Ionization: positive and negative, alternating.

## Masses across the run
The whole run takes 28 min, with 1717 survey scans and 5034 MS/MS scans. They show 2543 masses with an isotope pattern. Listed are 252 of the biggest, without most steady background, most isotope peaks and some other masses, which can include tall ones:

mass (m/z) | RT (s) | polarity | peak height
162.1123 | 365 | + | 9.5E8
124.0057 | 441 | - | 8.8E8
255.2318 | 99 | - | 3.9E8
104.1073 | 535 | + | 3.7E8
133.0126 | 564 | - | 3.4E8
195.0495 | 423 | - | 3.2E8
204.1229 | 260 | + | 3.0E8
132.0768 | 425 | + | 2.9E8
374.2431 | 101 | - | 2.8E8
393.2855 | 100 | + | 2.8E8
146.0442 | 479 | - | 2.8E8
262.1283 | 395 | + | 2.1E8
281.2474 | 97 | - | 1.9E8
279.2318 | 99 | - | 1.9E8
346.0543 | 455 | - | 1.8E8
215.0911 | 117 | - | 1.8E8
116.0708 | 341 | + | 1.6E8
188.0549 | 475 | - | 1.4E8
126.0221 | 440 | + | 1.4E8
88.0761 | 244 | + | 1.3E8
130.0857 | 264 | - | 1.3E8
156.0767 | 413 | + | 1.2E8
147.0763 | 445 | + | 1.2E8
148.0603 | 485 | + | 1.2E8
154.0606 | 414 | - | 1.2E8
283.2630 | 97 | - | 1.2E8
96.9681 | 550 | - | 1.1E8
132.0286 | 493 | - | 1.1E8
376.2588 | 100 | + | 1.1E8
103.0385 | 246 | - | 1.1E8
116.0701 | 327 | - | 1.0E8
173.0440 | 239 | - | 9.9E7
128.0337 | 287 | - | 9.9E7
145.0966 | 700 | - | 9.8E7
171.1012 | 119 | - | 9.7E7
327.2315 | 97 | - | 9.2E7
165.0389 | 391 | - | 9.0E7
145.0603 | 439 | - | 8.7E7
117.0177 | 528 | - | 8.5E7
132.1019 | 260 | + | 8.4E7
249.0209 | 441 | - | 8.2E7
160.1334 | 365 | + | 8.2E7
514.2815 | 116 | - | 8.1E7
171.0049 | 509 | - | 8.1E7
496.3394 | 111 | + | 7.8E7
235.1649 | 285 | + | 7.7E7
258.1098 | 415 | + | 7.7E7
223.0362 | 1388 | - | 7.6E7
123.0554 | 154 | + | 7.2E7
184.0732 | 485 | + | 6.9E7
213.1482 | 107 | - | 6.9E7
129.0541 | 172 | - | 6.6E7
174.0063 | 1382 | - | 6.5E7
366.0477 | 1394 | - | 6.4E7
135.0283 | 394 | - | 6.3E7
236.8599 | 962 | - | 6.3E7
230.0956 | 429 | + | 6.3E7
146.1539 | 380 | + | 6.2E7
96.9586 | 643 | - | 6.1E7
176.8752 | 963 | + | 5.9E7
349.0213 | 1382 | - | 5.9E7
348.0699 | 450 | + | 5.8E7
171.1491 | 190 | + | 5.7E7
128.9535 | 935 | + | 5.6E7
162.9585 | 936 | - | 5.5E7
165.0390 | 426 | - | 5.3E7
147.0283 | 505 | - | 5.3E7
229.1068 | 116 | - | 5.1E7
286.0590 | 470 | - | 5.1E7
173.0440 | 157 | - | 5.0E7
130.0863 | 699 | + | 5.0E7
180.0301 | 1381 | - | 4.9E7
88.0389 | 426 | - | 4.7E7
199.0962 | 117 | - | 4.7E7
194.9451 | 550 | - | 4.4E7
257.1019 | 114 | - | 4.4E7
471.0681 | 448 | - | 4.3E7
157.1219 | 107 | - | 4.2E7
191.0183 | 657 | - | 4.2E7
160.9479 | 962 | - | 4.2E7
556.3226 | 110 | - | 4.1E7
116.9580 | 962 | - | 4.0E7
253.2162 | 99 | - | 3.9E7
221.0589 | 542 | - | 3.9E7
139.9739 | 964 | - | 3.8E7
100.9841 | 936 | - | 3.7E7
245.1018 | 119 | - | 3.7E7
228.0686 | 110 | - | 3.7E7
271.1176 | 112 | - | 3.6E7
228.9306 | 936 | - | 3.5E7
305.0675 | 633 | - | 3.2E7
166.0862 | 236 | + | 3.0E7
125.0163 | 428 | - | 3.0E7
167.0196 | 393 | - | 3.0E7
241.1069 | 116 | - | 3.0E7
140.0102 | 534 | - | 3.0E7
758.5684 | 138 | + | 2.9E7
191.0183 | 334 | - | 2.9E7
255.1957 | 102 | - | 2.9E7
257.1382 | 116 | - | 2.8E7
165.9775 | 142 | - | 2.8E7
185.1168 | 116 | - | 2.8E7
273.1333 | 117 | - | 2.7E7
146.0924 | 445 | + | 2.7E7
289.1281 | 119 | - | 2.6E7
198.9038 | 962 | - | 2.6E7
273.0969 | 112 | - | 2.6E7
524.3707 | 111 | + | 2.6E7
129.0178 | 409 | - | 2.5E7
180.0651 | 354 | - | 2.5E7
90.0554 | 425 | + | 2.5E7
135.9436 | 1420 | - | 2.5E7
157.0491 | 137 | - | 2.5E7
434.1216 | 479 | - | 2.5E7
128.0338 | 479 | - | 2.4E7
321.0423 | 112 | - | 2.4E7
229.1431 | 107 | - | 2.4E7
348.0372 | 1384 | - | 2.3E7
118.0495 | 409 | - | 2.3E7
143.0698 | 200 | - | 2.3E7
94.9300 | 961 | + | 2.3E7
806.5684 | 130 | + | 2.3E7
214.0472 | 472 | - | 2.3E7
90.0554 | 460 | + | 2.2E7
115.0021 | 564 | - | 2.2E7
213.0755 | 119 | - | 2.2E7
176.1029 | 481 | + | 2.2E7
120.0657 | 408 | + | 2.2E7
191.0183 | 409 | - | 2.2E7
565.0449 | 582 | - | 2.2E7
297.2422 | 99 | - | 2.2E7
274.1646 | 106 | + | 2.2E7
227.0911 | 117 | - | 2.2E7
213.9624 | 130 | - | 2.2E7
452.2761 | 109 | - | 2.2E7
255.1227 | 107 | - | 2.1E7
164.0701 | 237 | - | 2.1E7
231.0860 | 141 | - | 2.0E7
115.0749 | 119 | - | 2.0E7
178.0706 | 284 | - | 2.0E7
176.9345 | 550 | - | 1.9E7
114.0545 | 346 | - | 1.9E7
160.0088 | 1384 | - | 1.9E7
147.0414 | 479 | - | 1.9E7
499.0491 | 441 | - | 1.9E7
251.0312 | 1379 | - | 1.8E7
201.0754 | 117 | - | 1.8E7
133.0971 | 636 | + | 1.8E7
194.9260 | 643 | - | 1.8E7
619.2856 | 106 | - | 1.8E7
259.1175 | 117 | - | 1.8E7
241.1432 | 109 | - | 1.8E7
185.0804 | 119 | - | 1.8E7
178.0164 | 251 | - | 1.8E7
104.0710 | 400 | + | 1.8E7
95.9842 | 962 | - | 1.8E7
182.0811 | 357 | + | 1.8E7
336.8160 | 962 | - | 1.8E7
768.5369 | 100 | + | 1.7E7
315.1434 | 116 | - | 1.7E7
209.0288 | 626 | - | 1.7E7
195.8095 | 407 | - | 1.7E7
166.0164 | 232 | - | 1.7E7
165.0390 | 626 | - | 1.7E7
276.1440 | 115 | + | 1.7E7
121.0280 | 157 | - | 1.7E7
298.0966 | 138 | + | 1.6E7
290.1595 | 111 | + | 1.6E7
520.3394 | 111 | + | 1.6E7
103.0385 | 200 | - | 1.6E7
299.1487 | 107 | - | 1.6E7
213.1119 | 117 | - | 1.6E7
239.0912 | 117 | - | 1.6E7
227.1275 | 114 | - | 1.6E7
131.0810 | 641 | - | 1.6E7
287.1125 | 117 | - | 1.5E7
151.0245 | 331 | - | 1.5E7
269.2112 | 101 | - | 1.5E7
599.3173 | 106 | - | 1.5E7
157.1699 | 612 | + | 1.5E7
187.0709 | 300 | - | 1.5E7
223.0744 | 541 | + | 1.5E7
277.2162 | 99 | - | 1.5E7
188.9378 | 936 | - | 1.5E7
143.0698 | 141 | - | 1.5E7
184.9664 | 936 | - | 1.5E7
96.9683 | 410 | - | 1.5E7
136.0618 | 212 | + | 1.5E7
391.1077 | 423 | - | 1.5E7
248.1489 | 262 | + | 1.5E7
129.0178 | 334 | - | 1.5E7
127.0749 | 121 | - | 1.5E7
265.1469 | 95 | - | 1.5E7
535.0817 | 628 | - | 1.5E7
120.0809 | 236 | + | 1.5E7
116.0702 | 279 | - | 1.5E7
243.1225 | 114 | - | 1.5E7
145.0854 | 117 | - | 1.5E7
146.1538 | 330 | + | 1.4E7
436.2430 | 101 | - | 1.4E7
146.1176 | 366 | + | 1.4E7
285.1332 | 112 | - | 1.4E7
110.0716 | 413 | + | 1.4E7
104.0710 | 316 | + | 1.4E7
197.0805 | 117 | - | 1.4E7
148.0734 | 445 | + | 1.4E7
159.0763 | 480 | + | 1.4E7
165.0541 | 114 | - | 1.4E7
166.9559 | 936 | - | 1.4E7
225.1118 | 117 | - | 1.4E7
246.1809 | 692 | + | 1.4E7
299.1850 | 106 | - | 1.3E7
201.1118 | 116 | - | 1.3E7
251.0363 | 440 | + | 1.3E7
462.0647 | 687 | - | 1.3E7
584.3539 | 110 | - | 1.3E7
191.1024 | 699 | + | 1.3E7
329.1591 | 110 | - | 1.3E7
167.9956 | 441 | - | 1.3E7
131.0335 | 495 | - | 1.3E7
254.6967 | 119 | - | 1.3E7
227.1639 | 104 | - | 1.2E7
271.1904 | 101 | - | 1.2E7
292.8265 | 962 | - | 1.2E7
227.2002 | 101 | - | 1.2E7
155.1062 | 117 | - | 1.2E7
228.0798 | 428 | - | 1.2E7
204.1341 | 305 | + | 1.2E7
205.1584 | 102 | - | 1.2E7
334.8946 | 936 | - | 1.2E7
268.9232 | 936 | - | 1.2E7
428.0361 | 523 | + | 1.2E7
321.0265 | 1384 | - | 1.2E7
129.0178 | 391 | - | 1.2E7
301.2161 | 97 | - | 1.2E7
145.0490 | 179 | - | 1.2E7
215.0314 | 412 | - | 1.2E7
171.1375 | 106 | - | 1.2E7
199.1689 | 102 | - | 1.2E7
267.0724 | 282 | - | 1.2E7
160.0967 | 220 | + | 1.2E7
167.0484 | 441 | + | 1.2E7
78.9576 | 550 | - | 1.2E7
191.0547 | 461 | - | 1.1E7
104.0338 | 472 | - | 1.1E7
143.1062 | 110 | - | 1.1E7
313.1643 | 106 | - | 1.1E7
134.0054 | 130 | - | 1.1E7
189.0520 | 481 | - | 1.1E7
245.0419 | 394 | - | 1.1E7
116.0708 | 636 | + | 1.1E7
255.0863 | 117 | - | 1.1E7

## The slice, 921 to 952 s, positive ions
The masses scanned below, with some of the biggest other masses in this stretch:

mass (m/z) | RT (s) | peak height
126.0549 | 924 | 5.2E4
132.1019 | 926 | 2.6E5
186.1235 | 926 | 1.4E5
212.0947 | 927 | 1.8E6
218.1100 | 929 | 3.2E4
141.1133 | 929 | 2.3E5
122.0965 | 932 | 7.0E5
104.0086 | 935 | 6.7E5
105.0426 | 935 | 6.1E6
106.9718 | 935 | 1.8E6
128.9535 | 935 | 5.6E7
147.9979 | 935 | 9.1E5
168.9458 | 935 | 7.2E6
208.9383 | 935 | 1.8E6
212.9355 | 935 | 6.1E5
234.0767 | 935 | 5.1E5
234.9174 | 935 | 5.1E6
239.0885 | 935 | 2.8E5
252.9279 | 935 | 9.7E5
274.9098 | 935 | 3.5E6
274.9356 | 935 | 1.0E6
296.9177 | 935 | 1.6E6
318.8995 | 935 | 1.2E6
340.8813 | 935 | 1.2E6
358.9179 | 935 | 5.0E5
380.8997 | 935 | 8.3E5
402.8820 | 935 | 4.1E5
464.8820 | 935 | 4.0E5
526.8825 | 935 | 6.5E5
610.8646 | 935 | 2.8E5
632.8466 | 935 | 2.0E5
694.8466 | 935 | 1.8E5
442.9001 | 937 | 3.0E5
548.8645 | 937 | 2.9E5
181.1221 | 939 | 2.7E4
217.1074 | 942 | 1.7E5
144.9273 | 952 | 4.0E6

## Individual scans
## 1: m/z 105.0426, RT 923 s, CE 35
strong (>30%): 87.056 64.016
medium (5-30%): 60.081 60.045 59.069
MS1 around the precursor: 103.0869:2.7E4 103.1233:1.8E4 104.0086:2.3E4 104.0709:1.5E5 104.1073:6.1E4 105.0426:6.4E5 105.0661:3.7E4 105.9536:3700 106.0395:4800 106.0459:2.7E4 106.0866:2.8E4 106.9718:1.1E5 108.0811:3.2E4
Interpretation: By mass alone: 60.045 C2H6NO+.

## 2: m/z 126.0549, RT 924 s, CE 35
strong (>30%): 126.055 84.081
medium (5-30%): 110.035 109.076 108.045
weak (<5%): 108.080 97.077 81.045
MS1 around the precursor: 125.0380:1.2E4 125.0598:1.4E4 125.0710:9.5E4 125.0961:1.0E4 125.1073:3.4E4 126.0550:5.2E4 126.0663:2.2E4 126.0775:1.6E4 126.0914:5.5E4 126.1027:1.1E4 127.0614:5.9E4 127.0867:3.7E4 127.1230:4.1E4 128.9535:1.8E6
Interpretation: Ion C6H8NO2+, likely [M+H]+ of C6H7NO2; structure open. The spectrum may be mixed.

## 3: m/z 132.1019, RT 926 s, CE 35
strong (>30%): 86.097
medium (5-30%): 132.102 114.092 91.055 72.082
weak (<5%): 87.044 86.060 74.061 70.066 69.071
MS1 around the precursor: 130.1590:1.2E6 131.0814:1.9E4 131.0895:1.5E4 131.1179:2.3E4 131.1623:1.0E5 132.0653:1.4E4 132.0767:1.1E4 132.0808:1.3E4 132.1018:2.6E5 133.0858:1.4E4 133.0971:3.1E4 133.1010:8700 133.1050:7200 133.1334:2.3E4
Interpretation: Ion C6H14NO2+, likely [M+H]+ of C6H13NO2; structure open. Estimated probability 0.95.
Candidates for C6H13NO2 [M+H]+, with the chance of each:
- 0.16 Leucine, CC(C)CC(N)C(=O)O
- 0.15 Isoleucine, CCC(C)C(N)C(=O)O
- 0.69 none of these
Fragment ions:
- 72.082 C4H10N+
- 74.061 C3H8NO+
- 86.097 C5H12N+
- 114.092 C6H12NO+
- 132.102 C6H14NO2+ precursor

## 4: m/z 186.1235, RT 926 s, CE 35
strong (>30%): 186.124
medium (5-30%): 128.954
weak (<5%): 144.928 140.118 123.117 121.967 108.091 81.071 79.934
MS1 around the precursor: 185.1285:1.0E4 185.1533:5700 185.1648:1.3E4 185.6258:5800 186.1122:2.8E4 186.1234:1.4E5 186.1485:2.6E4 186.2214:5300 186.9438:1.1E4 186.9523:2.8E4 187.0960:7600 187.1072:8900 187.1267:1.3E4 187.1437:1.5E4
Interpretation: Mass differences fit CH2O2 to 140.118. By mass alone: 81.071 C6H9+.

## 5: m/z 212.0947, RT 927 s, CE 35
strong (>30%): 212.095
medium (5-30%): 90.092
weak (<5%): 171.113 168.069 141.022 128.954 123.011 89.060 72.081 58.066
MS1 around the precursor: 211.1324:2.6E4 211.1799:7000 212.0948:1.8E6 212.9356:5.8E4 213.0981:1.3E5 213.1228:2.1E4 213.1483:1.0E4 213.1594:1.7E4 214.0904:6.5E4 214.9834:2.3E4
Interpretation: The ion is C7H18NO4S+. Estimated probability 1.00.
Fragment ions:
- 58.066 C3H8N+
- 72.081 C4H10N+
- 89.060 C4H9O2+
- 90.092 C4H12NO+
- 123.011 C3H7O3S+
- 141.022 C3H9O4S+
- 168.069 C5H14NO3S+
- 212.095 C7H18NO4S+ precursor

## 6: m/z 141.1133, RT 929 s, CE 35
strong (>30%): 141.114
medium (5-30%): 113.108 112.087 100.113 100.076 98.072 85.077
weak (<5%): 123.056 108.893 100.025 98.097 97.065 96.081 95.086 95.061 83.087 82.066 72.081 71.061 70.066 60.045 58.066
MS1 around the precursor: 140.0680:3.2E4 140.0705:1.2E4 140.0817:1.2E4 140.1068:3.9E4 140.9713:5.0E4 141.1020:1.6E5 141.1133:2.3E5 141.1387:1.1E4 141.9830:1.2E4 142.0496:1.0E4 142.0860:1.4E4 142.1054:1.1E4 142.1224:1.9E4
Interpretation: Ion C6H13N4+, likely [M+H]+ of C6H12N4; structure open. Estimated probability 0.94.
Fragment ions:
- 58.066 C3H8N+
- 70.066 C4H8N+
- 71.061 C3H7N2+
- 72.081 C4H10N+
- 82.066 C5H8N+
- 85.077 C4H9N2+
- 95.061 C5H7N2+
- 98.072 C4H8N3+
- 112.087 C5H10N3+
- 141.114 C6H13N4+ precursor

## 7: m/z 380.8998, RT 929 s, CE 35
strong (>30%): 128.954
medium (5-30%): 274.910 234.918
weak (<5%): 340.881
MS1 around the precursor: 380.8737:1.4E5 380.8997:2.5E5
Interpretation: Likely inorganic or metal-containing ion. Estimated probability 0.80.

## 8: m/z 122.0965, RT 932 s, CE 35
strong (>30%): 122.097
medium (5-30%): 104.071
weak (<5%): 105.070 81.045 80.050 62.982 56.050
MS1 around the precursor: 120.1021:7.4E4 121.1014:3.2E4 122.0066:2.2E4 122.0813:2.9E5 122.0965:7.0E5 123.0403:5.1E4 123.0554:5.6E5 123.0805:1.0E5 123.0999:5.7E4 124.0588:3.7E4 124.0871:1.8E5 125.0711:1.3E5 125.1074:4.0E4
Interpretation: The ion is C8H12N+.

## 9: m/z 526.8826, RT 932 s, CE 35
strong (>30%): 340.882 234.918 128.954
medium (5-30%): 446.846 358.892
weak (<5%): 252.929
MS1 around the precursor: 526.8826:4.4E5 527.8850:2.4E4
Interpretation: Likely inorganic or metal-containing ion. Estimated probability 0.80.

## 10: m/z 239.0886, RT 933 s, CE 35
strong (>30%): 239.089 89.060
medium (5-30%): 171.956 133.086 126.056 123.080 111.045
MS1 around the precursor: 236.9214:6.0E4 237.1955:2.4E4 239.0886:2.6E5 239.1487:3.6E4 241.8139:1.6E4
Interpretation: [M+Na]+ of C10H16O5; best candidate, uncertain: Lactone G (AA-DEG), O=C1CCCCC(=O)OCCOCCO1. Another ion of the same compound would help confirm this. Estimated probability 0.58.
Fragment ions:
- 89.060 C4H9O2+
- 111.045 C6H7O2+
- 123.080 C8H11O+
- 133.086 C6H13O3+
- 239.089 C10H16NaO5+ precursor

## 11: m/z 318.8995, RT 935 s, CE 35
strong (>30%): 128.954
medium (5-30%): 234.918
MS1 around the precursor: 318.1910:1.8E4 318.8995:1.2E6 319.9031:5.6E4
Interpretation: Likely inorganic or metal-containing ion. Estimated probability 0.80.

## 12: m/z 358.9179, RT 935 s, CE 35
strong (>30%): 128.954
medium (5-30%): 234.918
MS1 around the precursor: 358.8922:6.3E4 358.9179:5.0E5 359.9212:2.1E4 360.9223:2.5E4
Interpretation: Likely inorganic or metal-containing ion. Estimated probability 0.80.

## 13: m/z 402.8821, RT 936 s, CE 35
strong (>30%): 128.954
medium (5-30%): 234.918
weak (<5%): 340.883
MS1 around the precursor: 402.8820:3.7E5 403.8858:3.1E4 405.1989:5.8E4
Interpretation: Likely inorganic or metal-containing ion. Estimated probability 0.80.

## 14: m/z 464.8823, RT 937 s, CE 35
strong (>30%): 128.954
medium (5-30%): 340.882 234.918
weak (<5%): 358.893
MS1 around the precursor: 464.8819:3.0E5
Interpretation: Likely inorganic or metal-containing ion. Estimated probability 0.80.

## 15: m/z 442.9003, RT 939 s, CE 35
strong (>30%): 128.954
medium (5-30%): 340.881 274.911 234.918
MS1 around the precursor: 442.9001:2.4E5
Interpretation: Likely inorganic or metal-containing ion. Estimated probability 0.80.

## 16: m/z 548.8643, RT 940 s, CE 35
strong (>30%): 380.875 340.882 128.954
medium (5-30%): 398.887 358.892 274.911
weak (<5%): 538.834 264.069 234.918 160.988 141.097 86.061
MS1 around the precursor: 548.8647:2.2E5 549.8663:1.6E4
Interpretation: Likely inorganic or metal-containing ion. Estimated probability 0.80.

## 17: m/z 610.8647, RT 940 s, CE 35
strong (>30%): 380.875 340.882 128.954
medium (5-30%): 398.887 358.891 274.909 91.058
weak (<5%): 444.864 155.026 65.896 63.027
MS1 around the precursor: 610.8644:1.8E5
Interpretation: Likely inorganic or metal-containing ion. Estimated probability 0.80.

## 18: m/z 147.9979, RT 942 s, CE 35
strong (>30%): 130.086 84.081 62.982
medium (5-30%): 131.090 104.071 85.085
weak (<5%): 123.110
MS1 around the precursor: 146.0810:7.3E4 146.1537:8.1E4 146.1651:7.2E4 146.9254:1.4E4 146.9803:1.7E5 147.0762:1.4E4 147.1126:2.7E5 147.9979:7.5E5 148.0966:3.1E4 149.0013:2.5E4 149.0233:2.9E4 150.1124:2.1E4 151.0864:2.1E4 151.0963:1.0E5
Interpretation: No confident match or formula.

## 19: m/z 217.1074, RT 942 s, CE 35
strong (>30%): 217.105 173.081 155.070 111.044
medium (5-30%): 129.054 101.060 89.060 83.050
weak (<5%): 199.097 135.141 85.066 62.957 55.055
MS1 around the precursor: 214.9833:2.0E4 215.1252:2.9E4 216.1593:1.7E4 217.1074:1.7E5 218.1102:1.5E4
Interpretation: [M+H]+ of C10H16O5; best candidate, uncertain: Lactone G (AA-DEG), O=C1CCCCC(=O)OCCOCCO1. A better scan would help confirm this. Estimated probability 0.58.
Candidates for C10H16O5 [M+H]+, with the chance of each:
- 0.58 Lactone G (AA-DEG), O=C1CCCCC(=O)OCCOCCO1
- 0.42 none of these
Fragment ions:
- 83.050 C5H7O+
- 85.066 C5H9O+
- 89.060 C4H9O2+
- 101.060 C5H9O2+
- 111.044 C6H7O2+
- 129.054 C6H9O3+
- 155.070 C8H11O3+
- 173.081 C8H13O4+
- 199.097 C10H15O4+
- 217.105 C10H17O5+ precursor

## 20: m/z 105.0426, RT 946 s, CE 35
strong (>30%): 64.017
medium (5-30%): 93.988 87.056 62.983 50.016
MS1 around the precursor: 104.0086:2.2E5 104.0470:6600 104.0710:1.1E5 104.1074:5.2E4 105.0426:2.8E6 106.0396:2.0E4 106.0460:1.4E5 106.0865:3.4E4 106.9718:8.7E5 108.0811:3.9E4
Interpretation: Ranked ion formulas (unconfirmed): C4H6N2Na+, score 0.10.

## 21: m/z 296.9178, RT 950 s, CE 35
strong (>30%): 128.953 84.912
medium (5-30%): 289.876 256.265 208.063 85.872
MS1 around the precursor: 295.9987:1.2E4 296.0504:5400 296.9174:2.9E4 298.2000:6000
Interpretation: Likely inorganic or metal-containing ion. Estimated probability 0.65.

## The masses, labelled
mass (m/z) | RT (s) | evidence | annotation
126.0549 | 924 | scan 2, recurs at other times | probably C6H7NO2 [M+H]+ (the spectrum may be mixed) (perhaps background, or a peak's tail)
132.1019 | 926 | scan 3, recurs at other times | probably C6H13NO2 [M+H]+ (perhaps background, or a peak's tail)
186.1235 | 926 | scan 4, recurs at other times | unlabelled (perhaps background, or a peak's tail)
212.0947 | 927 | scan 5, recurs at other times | C7H18NO4S+ (perhaps background, or a peak's tail)
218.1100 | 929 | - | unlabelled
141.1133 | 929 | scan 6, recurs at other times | probably C6H12N4 [M+H]+ (perhaps background, or a peak's tail)
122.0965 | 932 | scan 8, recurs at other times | probably C8H12N+ (perhaps background, or a peak's tail)
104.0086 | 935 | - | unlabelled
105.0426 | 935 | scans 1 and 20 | unlabelled
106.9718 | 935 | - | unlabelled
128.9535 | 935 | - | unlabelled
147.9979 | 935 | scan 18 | unlabelled
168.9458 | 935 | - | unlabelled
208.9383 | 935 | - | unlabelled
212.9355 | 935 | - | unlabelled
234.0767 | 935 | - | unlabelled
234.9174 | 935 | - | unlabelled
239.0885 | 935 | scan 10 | tentatively Lactone G (AA-DEG), C10H16O5 [M+Na]+, usually a lab contaminant
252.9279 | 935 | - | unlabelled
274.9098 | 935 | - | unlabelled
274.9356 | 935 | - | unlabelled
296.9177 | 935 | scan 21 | probably an inorganic or metal-containing ion
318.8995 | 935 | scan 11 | probably an inorganic or metal-containing ion
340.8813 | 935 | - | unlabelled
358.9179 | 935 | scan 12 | probably an inorganic or metal-containing ion
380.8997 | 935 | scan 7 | probably an inorganic or metal-containing ion
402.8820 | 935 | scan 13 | probably an inorganic or metal-containing ion
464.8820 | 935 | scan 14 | probably an inorganic or metal-containing ion
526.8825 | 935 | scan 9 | probably an inorganic or metal-containing ion
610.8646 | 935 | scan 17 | probably an inorganic or metal-containing ion
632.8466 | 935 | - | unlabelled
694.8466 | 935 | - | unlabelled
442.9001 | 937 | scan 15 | probably an inorganic or metal-containing ion
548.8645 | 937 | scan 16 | probably an inorganic or metal-containing ion
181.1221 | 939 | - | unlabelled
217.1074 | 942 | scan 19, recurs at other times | tentatively Lactone G (AA-DEG), C10H16O5 [M+H]+, usually a lab contaminant (perhaps background, or a peak's tail)
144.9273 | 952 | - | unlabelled